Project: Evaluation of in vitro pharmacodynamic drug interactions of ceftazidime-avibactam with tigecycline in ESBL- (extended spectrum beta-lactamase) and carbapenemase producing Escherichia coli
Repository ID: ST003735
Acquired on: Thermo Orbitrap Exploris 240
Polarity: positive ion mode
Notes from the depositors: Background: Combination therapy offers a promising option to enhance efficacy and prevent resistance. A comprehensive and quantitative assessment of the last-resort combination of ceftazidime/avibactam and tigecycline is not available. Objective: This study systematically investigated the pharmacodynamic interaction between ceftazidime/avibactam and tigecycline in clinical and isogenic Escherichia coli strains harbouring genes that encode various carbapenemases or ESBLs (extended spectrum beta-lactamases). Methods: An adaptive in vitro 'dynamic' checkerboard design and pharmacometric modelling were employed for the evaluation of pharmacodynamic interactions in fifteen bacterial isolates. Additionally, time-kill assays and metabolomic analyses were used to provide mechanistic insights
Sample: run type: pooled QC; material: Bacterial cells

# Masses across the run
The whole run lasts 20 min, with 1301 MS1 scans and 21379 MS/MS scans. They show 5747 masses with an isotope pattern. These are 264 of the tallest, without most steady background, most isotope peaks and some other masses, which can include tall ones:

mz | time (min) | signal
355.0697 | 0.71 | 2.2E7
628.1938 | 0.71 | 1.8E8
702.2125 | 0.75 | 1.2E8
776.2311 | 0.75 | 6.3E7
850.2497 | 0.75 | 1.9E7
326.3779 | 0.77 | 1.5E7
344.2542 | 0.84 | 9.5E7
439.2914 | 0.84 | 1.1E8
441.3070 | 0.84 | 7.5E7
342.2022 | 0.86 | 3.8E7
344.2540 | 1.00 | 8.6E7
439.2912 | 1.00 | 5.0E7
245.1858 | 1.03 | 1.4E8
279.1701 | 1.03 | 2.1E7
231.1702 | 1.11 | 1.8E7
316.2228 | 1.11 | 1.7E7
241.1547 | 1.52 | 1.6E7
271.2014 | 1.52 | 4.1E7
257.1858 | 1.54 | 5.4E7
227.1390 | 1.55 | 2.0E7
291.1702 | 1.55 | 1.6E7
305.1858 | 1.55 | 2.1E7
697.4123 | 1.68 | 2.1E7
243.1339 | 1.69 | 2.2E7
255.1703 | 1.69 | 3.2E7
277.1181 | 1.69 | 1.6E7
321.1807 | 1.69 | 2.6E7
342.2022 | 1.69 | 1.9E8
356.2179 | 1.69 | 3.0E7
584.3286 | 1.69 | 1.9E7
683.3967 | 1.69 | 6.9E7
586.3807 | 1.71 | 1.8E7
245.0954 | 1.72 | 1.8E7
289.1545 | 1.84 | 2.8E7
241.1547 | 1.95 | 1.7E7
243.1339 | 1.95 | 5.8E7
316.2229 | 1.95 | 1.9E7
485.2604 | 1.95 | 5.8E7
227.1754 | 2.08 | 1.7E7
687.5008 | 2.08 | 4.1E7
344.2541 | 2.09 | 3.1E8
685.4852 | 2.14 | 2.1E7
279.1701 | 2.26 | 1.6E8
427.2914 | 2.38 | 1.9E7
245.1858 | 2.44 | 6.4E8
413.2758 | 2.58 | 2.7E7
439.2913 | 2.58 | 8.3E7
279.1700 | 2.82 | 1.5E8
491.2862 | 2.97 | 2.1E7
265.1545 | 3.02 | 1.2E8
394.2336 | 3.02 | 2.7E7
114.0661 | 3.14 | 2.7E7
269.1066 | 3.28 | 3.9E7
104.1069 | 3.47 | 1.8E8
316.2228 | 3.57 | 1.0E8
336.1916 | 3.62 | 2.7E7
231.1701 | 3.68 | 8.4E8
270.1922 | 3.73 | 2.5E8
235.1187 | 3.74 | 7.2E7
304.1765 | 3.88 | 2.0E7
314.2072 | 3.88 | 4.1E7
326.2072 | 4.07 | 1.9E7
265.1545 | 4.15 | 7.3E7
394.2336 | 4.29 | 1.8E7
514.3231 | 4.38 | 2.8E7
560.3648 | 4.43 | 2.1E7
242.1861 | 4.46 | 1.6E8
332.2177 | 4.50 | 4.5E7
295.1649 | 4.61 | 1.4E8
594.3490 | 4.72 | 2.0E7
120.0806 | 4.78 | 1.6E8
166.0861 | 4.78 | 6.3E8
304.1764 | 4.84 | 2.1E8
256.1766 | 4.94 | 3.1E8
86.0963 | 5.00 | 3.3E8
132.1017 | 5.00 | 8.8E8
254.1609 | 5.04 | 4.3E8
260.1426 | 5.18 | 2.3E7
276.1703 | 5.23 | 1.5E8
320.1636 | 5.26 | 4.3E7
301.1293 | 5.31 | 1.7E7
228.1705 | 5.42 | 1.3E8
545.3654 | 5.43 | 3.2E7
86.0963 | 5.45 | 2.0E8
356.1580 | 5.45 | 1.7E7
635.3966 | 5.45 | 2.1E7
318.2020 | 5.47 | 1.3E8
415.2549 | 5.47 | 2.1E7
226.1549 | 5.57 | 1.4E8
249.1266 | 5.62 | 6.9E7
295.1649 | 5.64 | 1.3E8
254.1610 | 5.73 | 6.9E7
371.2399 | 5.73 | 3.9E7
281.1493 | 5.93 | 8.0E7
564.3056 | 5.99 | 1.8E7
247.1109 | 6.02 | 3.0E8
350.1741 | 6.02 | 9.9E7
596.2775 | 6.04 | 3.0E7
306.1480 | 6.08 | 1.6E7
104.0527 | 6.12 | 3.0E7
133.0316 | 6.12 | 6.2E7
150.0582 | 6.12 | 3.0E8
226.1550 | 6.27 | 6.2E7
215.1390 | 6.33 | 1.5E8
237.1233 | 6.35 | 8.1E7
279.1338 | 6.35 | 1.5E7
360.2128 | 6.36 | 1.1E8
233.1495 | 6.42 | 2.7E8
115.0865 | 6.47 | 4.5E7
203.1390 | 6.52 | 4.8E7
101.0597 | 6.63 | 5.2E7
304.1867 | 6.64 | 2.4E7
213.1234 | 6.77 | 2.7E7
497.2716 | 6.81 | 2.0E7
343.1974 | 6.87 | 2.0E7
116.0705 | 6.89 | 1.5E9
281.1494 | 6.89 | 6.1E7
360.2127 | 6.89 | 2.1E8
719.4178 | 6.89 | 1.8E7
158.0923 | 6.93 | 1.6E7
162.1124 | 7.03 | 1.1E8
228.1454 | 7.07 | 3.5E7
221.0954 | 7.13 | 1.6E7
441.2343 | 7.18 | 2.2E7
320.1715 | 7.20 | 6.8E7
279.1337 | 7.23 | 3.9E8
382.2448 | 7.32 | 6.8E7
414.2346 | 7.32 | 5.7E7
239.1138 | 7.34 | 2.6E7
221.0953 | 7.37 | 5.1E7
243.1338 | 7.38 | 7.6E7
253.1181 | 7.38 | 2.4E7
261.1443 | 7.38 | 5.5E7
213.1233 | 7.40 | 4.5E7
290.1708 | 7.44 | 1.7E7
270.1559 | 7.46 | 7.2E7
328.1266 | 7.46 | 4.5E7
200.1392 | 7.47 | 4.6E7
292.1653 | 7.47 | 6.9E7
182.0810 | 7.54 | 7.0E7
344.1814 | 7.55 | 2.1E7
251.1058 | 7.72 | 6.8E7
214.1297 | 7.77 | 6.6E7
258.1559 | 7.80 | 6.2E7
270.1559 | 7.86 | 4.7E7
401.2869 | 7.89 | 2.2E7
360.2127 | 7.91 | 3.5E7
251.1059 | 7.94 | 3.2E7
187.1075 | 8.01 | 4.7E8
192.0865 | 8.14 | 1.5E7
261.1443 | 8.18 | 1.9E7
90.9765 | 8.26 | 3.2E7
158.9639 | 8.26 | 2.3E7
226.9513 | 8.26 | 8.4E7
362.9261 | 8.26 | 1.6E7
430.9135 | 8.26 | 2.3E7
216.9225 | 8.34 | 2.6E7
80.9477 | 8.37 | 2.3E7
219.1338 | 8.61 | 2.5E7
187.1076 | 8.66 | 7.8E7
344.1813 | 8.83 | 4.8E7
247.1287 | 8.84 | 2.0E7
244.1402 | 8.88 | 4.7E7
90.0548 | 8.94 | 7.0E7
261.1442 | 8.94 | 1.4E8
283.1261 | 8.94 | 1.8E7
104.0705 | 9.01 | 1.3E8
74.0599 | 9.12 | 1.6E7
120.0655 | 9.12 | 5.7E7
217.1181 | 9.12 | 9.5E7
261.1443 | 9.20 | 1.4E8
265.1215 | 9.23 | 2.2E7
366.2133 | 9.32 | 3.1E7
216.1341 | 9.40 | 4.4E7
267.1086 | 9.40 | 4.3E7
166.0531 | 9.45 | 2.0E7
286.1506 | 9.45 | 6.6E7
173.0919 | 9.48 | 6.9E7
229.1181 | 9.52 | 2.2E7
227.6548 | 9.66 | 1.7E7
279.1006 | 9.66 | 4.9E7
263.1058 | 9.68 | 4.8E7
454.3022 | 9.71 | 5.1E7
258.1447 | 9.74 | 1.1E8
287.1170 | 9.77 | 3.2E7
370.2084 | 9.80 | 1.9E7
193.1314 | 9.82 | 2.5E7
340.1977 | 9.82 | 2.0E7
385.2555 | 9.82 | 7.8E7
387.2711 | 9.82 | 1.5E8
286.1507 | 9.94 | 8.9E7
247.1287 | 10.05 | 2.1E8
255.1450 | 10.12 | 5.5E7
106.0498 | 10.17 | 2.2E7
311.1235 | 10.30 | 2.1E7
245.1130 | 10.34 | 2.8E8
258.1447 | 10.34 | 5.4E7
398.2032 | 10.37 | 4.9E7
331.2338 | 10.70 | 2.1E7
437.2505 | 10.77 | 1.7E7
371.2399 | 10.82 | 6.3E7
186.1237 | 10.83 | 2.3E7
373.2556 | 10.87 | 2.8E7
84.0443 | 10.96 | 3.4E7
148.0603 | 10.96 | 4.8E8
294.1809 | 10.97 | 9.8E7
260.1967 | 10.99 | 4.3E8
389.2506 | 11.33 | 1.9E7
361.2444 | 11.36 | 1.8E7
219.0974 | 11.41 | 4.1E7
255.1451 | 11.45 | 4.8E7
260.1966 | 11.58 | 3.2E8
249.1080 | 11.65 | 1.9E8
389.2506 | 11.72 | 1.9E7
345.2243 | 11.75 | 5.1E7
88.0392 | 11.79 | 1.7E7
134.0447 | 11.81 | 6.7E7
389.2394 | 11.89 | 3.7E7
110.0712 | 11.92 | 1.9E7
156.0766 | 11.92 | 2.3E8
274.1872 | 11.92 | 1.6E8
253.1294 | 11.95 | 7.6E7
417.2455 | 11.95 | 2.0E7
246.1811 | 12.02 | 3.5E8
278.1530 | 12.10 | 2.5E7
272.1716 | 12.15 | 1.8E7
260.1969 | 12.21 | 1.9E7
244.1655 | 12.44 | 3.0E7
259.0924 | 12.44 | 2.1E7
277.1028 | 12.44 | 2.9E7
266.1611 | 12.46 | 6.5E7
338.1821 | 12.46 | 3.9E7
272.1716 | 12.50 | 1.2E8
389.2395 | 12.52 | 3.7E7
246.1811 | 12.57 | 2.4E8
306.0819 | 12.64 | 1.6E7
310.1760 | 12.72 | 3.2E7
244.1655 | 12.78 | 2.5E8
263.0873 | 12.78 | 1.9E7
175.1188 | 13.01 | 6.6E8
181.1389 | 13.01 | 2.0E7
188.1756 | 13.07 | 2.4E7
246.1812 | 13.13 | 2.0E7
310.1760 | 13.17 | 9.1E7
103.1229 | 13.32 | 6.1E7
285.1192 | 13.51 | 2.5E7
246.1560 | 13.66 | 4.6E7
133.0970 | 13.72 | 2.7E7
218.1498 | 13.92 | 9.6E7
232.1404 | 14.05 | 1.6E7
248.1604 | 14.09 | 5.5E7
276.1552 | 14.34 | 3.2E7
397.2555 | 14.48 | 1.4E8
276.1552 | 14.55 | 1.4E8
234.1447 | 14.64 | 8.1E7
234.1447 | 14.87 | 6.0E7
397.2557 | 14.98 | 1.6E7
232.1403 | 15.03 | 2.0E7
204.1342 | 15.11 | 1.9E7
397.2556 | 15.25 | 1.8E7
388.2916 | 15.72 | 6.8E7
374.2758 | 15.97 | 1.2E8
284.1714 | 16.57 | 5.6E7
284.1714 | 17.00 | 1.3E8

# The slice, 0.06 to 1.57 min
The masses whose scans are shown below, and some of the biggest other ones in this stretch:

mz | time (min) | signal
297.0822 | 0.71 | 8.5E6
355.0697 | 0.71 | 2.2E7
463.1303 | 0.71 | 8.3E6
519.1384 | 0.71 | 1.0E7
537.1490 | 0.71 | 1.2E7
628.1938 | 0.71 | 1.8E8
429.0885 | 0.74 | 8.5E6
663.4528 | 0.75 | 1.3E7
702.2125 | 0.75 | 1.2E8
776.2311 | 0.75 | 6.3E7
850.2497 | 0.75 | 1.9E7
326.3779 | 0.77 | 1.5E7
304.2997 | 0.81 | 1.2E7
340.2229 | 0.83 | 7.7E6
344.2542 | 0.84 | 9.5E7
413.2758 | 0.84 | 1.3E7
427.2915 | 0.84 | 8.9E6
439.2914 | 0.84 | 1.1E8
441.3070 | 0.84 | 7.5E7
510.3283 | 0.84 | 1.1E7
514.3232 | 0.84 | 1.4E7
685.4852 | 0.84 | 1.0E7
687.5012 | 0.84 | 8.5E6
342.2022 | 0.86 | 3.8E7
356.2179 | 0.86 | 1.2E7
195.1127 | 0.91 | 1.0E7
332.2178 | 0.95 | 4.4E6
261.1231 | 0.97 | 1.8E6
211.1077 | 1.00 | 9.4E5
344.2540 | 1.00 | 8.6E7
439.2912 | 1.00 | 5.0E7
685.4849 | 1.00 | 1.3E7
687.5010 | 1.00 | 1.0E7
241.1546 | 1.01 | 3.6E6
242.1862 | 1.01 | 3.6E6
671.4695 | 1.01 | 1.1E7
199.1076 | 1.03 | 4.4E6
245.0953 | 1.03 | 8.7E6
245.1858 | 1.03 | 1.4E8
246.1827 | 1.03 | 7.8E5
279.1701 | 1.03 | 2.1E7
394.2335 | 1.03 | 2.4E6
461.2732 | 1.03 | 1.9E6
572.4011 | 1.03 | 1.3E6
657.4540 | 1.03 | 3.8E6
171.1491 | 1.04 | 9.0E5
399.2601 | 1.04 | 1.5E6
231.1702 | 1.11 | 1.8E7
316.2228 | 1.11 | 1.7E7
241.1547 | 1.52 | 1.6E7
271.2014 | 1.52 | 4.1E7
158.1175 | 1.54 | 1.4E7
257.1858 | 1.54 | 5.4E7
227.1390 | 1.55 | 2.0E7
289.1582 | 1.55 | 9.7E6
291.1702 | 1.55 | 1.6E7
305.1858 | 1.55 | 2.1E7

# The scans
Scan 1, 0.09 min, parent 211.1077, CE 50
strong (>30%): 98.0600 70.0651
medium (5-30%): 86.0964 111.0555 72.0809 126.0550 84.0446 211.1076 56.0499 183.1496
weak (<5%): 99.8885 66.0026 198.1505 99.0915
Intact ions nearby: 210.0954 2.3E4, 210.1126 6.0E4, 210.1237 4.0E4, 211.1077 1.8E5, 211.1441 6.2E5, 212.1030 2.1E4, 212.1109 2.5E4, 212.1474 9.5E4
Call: The ion is C10H15N2O3+.
Ranked candidates for C10H14N2O3 [M+H]+:
  Cyclic-Pro-hyp, O=C1C2CC(O)CN2C(=O)C2CCCN12 (0.10)
  other (0.90)
Peaks:
  211.1076 C10H15N2O3+ (precursor)
  126.0550 C6H8NO2+
  111.0555 C5H7N2O+
  99.0915 C5H11N2+
  98.0600 C5H8NO+
  86.0964 C5H12N+
  84.0446 C4H6NO+
  72.0809 C4H10N+
  70.0651 C4H8N+
  56.0499 C3H6N+

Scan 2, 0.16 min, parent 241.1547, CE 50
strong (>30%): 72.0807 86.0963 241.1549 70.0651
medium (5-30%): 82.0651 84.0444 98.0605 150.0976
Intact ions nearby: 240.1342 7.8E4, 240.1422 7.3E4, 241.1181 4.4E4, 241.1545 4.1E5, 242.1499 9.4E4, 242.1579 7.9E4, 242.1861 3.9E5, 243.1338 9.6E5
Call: The ion is C12H21N2O3+. Likely class: Carboxylic acids and derivatives.
Peaks:
  241.1549 C12H21N2O3+ (precursor)
  98.0605 C5H8NO+
  86.0963 C5H12N+
  84.0444 C4H6NO+
  82.0651 C5H8N+
  72.0807 C4H10N+
  70.0651 C4H8N+

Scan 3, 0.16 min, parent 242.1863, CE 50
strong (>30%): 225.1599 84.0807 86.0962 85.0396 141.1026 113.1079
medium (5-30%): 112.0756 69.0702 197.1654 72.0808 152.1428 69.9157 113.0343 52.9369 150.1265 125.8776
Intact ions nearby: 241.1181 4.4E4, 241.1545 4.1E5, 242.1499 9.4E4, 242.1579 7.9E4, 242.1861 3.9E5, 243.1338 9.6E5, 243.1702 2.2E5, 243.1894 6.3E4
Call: The ion is C12H24N3O2+.
Peaks:
  225.1599 C12H21N2O2+
  197.1654 C11H21N2O+
  152.1428 C10H18N+
  141.1026 C7H13N2O+
  113.1079 C6H13N2+
  113.0343 C4H5N2O2+
  112.0756 C6H10NO+
  86.0962 C5H12N+
  85.0396 C3H5N2O+
  84.0807 C5H10N+
  72.0808 C4H10N+
  69.0702 C5H9+

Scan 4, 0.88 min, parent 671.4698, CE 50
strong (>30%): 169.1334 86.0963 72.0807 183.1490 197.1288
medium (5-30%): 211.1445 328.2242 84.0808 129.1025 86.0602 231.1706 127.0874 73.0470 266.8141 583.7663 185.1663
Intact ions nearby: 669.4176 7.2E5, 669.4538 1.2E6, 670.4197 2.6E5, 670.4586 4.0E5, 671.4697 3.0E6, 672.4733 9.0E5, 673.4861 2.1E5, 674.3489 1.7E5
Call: Fragments with one fitting formula: 169.1334 C9H17N2O+, 129.1025 C6H13N2O+, 86.0963 C5H12N+, 86.0602 C4H8NO+, 84.0808 C5H10N+, 72.0807 C4H10N+. Formula candidates: C33H63N6O8+, score 0.39. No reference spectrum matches.

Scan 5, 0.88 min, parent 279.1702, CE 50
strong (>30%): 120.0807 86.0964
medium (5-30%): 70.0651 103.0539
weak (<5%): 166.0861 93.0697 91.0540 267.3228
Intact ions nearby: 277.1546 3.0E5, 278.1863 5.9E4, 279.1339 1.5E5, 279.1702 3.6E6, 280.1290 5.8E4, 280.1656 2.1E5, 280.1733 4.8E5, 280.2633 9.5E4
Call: Tentatively H-Leu-Phe-OH, CC(C)CC(N)C(=O)NC(Cc1ccccc1)C(=O)O or a related isomer (C15H22N2O3, [M+H]+). Likely class: Carboxylic acids and derivatives.
Ranked candidates for C15H22N2O3 [M+H]+:
  H-Leu-Phe-OH, CC(C)CC(N)C(=O)NC(Cc1ccccc1)C(=O)O (0.16)
  Phenylalanylisoleucine, CCC(C)C(NC(=O)C(N)Cc1ccccc1)C(=O)O (0.11)
  H-Ile-Phe, CCC(C)C(N)C(=O)NC(Cc1ccccc1)C(=O)O (0.08)
  H-Phe-Leu-OH, CC(C)CC(NC(=O)C(N)Cc1ccccc1)C(=O)O (0.03)
  other (0.62)
Peaks:
  120.0807 C8H10N+
  103.0539 C8H7+
  86.0964 C5H12N+
  70.0651 C4H8N+

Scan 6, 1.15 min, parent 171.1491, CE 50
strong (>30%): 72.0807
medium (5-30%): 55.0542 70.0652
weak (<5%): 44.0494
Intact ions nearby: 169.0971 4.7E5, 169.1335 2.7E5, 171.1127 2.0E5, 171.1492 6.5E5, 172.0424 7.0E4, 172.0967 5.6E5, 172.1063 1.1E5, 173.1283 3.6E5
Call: C9H19N2O+; most likely C9H18N2O as [M+H]+. No structure assigned. Likely class: Carboxylic acids and derivatives.
Ranked candidates for C9H18N2O [M+H]+:
  CC(C)C(N)C(=O)N1CCCC1 (0.28)
  2-amino-N-but-3-en-2-yl-3-methylbutanamide, C=CC(C)NC(=O)C(N)C(C)C (0.06)
  other (0.66)
Peaks:
  72.0807 C4H10N+
  70.0652 C4H8N+
  55.0542 C4H7+

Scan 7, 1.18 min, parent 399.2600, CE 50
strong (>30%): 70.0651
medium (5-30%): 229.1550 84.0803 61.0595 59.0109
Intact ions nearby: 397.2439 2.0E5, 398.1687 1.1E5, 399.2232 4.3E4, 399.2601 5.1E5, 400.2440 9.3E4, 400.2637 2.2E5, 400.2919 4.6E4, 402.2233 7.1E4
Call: Best ion formula, uncertain: C19H35N4O5+.
Ranked candidates for C19H34N4O5 [M+H]+:
  CCC(C)C(NC(=O)C1CCCN1C(=O)C(NC(=O)C(C)N)C(C)C)C(=O)O (0.11)
  other (0.89)
Peaks:
  229.1550 C11H21N2O3+
  84.0803 C5H10N+
  70.0651 C4H8N+

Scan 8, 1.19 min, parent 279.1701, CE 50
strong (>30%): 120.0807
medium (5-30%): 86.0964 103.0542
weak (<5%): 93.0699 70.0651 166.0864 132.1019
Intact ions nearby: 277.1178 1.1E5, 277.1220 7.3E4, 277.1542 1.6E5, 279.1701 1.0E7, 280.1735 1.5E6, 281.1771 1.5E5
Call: Tentatively H-Phe-Leu-OH, CC(C)CC(NC(=O)C(N)Cc1ccccc1)C(=O)O or a related isomer (C15H22N2O3, [M+H]+). Likely class: Carboxylic acids and derivatives.
Peaks:
  120.0807 C8H10N+
  103.0542 C8H7+
  86.0964 C5H12N+

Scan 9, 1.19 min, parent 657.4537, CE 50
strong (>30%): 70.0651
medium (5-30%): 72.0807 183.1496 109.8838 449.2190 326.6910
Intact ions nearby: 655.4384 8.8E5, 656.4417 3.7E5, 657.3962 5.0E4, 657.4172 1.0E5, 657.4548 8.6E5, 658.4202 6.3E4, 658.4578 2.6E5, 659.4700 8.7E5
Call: Fragments with one fitting formula: 72.0807 C4H10N+, 70.0651 C4H8N+. No confident formula. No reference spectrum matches.

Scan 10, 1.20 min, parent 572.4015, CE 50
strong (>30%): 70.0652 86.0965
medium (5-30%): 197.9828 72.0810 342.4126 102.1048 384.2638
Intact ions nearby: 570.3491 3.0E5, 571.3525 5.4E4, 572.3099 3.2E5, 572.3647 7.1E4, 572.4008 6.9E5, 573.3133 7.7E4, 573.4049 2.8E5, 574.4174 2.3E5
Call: Fragments with one fitting formula: 86.0965 C5H12N+, 72.0810 C4H10N+, 70.0652 C4H8N+. No confident formula. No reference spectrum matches.

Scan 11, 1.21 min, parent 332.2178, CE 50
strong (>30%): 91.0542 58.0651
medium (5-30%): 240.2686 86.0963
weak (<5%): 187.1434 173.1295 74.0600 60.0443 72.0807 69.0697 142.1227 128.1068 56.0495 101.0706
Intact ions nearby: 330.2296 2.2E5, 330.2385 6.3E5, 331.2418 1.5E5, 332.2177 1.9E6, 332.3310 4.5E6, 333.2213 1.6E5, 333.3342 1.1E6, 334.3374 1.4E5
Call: C15H30N3O5+; most likely C15H29N3O5 as [M+H]+. No structure assigned. This scan alone may not settle the call. The spectrum may be mixed.
Ranked candidates for C15H29N3O5 [M+H]+:
  Ile-Thr-Val, CCC(C)C(N)C(=O)NC(C(=O)NC(C(=O)O)C(C)C)C(C)O (0.45)
  Leu-Thr-Val, CC(C)CC(N)C(=O)NC(C(=O)NC(C(=O)O)C(C)C)C(C)O (0.07)
  other (0.48)
Peaks:
  187.1434 C9H19N2O2+
  91.0542 C7H7+
  86.0963 C5H12N+
  58.0651 C3H8N+

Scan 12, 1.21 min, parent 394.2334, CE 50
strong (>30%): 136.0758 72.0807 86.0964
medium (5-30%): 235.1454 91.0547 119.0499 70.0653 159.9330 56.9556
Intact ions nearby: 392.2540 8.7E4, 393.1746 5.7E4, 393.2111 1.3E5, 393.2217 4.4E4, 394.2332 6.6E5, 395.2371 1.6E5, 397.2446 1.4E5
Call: Tentatively Tyr-Val-Leu, CC(C)CC(NC(=O)C(NC(=O)C(N)Cc1ccc(O)cc1)C(C)C)C(=O)O or a related isomer (C20H31N3O5, [M+H]+).
Ranked candidates for C20H31N3O5 [M+H]+:
  Tyr-Val-Leu, CC(C)CC(NC(=O)C(NC(=O)C(N)Cc1ccc(O)cc1)C(C)C)C(=O)O (0.25)
  Tyr-Val-Ile, CCC(C)C(NC(=O)C(NC(=O)C(N)Cc1ccc(O)cc1)C(C)C)C(=O)O (0.07)
  other (0.68)
Peaks:
  136.0758 C8H10NO+
  119.0499 C8H7O+
  91.0547 C7H7+
  86.0964 C5H12N+
  72.0807 C4H10N+
  70.0653 C4H8N+

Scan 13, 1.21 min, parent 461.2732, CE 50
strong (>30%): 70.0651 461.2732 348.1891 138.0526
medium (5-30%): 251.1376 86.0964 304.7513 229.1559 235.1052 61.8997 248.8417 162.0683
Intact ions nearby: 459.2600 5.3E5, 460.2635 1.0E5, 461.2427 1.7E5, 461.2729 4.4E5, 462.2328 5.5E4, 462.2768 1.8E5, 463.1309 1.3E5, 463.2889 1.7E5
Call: C22H38N4NaO5+; most likely C22H38N4O5 as [M+Na]+. No structure assigned.
Ranked candidates for C22H38N4O5 [M+Na]+:
  CC(C)CC(N)C(=O)N1CCCC1C(=O)N1CCCC1C(=O)NC(CC(C)C)C(=O)O (0.05)
  CCC(C)C(N)C(=O)N1CCCC1C(=O)N1CCCC1C(=O)NC(C(=O)O)C(C)CC (in silico) (0.04)
  CCC(C)C(N)C(=O)N1CCCC1C(=O)N1CCCC1C(=O)NC(CC(C)C)C(=O)O (in silico) (0.04)
  other (0.87)
Peaks:
  461.2732 C22H38N4NaO5+ (precursor)
  348.1891 C16H27N3NaO4+
  235.1052 C10H16N2NaO3+
  229.1559 C14H22NaO+
  162.0683 C10H10O2+•
  138.0526 C5H9NNaO2+
  86.0964 C5H12N+
  70.0651 C4H8N+

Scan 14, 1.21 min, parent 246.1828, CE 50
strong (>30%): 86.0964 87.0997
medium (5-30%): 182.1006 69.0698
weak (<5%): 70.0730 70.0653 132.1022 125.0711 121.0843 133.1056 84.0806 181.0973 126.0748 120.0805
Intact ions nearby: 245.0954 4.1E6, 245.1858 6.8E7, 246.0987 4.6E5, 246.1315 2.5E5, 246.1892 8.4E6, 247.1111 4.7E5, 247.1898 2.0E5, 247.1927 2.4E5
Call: Fragments with one fitting formula: 86.0964 C5H12N+, 69.0698 C5H9+. No confident formula. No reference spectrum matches. The spectrum may be mixed.

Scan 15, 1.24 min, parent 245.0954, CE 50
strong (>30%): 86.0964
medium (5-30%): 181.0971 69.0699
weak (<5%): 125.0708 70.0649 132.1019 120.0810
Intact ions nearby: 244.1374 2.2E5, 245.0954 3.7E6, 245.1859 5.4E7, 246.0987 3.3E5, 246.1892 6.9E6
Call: C10H17N2O3S+; most likely C10H16N2O3S as [M+H]+. No structure assigned. Likely class: Carboxylic acids and derivatives. The spectrum may be mixed.
Ranked candidates for C10H16N2O3S [M+H]+:
  Cyclo(L-Pro-OMet), C[S+]([O-])CCC1NC(=O)C2CCCN2C1=O (0.15)
  other (0.85)
Peaks:
  181.0971 C9H13N2O2+
  86.0964 C5H12N+
  69.0699 C5H9+

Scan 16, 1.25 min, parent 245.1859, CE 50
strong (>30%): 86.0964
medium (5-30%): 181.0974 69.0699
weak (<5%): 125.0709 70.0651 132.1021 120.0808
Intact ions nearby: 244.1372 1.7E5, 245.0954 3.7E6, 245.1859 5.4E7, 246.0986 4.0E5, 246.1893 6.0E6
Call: Tentatively H-Leu-Ile-OH, CCC(C)C(NC(=O)C(N)CC(C)C)C(=O)O or a related isomer (C12H24N2O3, [M+H]+). Likely class: Carboxylic acids and derivatives.
Peaks:
  86.0964 C5H12N+
  69.0699 C5H9+

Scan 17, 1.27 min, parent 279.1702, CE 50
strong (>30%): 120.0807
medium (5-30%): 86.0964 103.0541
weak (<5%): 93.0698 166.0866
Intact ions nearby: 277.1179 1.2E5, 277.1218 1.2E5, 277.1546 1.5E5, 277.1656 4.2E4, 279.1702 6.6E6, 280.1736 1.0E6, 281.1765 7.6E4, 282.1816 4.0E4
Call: Tentatively H-Phe-Leu-OH, CC(C)CC(NC(=O)C(N)Cc1ccccc1)C(=O)O or a related isomer (C15H22N2O3, [M+H]+). Likely class: Carboxylic acids and derivatives.
Peaks:
  120.0807 C8H10N+
  103.0541 C8H7+
  86.0964 C5H12N+

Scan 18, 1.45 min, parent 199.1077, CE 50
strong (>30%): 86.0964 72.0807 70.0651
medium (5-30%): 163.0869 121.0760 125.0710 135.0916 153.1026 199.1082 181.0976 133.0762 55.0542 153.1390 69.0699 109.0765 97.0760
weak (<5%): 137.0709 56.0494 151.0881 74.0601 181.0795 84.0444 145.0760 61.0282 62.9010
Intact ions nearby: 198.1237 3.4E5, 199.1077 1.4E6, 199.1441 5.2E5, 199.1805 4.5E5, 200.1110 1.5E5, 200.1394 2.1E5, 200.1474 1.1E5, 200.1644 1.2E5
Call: C9H15N2O3+; most likely C9H14N2O3 as [M+H]+. No structure assigned.
Peaks:
  199.1082 C9H15N2O3+ (precursor)
  181.0976 C9H13N2O2+
  163.0869 C9H11N2O+
  153.1026 C8H13N2O+
  137.0709 C7H9N2O+
  135.0916 C8H11N2+
  133.0762 C8H9N2+
  125.0710 C6H9N2O+
  121.0760 C7H9N2+
  109.0765 C6H9N2+
  97.0760 C5H9N2+
  86.0964 C5H12N+
  72.0807 C4H10N+
  70.0651 C4H8N+
  69.0699 C5H9+
  55.0542 C4H7+

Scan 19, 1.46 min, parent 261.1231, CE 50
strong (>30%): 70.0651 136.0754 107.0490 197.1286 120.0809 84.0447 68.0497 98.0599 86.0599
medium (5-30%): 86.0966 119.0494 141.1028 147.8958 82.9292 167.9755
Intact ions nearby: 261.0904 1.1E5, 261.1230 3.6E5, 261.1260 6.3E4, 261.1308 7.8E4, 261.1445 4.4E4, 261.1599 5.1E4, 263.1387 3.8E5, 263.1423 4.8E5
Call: Tentative: cyclo(tyrosyl-prolyl) (C14H16N2O3, [M+H]+), O=C1NC(Cc2ccc(O)cc2)C(=O)N2CCCC12, or a close isomer. (Organic acids and derivatives > Carboxylic acids and derivatives).
Peaks:
  141.1028 C7H13N2O+
  136.0754 C8H10NO+
  120.0809 C8H10N+
  107.0490 C7H7O+
  84.0447 C4H6NO+
  70.0651 C4H8N+

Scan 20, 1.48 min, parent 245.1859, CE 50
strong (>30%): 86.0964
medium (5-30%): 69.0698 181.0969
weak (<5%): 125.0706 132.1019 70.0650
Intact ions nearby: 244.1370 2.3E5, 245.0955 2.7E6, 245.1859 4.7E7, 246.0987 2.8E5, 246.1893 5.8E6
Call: Tentatively H-Leu-Ile-OH, CCC(C)C(NC(=O)C(N)CC(C)C)C(=O)O or a related isomer (C12H24N2O3, [M+H]+). Likely class: Carboxylic acids and derivatives.
Peaks:
  86.0964 C5H12N+
  69.0698 C5H9+

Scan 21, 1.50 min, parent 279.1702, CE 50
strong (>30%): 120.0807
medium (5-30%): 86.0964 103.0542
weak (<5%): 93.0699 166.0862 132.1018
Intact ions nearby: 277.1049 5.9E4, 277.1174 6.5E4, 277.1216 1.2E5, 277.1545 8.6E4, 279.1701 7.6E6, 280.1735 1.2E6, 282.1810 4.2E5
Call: Tentatively H-Phe-Leu-OH, CC(C)CC(NC(=O)C(N)Cc1ccccc1)C(=O)O or a related isomer (C15H22N2O3, [M+H]+). Likely class: Carboxylic acids and derivatives.
Peaks:
  120.0807 C8H10N+
  103.0542 C8H7+
  86.0964 C5H12N+

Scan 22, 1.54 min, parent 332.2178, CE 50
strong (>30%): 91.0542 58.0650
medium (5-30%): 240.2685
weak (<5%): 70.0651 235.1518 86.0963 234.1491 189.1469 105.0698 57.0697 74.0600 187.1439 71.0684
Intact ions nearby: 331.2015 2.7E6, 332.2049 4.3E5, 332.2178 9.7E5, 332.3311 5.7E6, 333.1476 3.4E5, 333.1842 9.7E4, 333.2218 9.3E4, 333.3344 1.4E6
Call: Best ion formula, uncertain: C15H30N3O5+. This ion alone may not settle the call. The spectrum may be mixed.
Peaks:
  91.0542 C7H7+
  70.0651 C4H8N+
  58.0650 C3H8N+

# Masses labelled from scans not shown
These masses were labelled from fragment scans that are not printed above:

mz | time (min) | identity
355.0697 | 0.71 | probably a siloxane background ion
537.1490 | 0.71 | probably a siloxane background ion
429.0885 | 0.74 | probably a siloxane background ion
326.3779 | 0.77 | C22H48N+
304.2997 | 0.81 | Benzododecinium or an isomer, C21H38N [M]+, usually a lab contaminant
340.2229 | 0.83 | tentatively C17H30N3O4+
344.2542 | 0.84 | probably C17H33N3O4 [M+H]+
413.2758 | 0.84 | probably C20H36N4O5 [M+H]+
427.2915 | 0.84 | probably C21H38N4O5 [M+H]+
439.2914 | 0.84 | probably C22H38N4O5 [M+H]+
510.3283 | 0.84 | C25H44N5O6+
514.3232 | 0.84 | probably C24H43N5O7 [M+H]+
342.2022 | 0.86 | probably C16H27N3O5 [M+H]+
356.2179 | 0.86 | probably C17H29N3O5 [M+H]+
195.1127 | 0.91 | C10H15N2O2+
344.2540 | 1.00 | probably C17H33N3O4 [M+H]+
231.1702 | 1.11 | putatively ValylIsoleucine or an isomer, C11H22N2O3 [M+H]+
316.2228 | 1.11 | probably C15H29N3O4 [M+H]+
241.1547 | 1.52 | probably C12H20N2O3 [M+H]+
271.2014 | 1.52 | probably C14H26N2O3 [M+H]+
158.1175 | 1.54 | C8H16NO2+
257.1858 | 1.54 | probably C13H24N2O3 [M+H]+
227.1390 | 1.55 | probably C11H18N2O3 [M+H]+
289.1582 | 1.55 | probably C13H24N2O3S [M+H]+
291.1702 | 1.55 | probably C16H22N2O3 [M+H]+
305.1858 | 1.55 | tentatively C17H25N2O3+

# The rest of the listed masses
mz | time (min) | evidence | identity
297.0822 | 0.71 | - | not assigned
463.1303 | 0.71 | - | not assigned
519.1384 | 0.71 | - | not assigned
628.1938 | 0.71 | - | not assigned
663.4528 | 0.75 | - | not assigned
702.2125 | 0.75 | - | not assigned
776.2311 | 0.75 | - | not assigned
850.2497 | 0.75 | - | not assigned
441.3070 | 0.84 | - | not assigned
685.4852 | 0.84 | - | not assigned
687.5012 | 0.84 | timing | probably [2M+H]+ of the molecule that gives 344.2542 (C17H33N3O4)
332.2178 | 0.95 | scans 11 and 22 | probably C15H29N3O5 [M+H]+ (the spectrum may be mixed)
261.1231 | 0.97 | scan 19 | tentatively cyclo(tyrosyl-prolyl) or an isomer, C14H16N2O3 [M+H]+
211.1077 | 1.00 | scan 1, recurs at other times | C10H15N2O3+ (perhaps background, or a peak's tail)
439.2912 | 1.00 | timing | probably [M+H]+ of the molecule that gives 461.2732 (C22H38N4O5)
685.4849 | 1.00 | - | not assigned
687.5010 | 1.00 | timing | probably [2M+H]+ of the molecule that gives 344.2540 (C17H33N3O4)
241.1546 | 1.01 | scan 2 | C12H21N2O3+
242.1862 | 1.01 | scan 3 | C12H24N3O2+
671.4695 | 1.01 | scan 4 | not assigned
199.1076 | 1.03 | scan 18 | probably C9H14N2O3 [M+H]+
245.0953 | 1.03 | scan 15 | probably C10H16N2O3S [M+H]+ (the spectrum may be mixed)
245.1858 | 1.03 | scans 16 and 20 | tentatively H-Leu-Ile-OH or an isomer, C12H24N2O3 [M+H]+
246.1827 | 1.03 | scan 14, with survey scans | probably an isotope peak of 245.1858
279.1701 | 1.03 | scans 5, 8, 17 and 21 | tentatively H-Leu-Phe-OH or an isomer, C15H22N2O3 [M+H]+
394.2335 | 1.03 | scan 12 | tentatively Tyr-Val-Leu or an isomer, C20H31N3O5 [M+H]+
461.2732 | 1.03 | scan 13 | probably C22H38N4O5 [M+Na]+
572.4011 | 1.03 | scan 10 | not assigned
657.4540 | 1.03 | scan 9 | not assigned
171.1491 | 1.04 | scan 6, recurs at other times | probably C9H18N2O [M+H]+ (perhaps background, or a peak's tail)
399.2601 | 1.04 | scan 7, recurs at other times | tentatively C19H35N4O5+ (perhaps background, or a peak's tail)

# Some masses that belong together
- At 0.84 min, 2 masses probably come from one molecule, C17H33N3O4: 344.2542 [M+H]+ and 687.5012 [2M+H]+.
- At 1.00 min, 2 masses probably come from one molecule, C17H33N3O4: 344.2540 [M+H]+ and 687.5010 [2M+H]+.
- At 1.03 min, 2 masses probably come from one molecule, C22H38N4O5: 461.2732 [M+Na]+ and 439.2912 [M+H]+.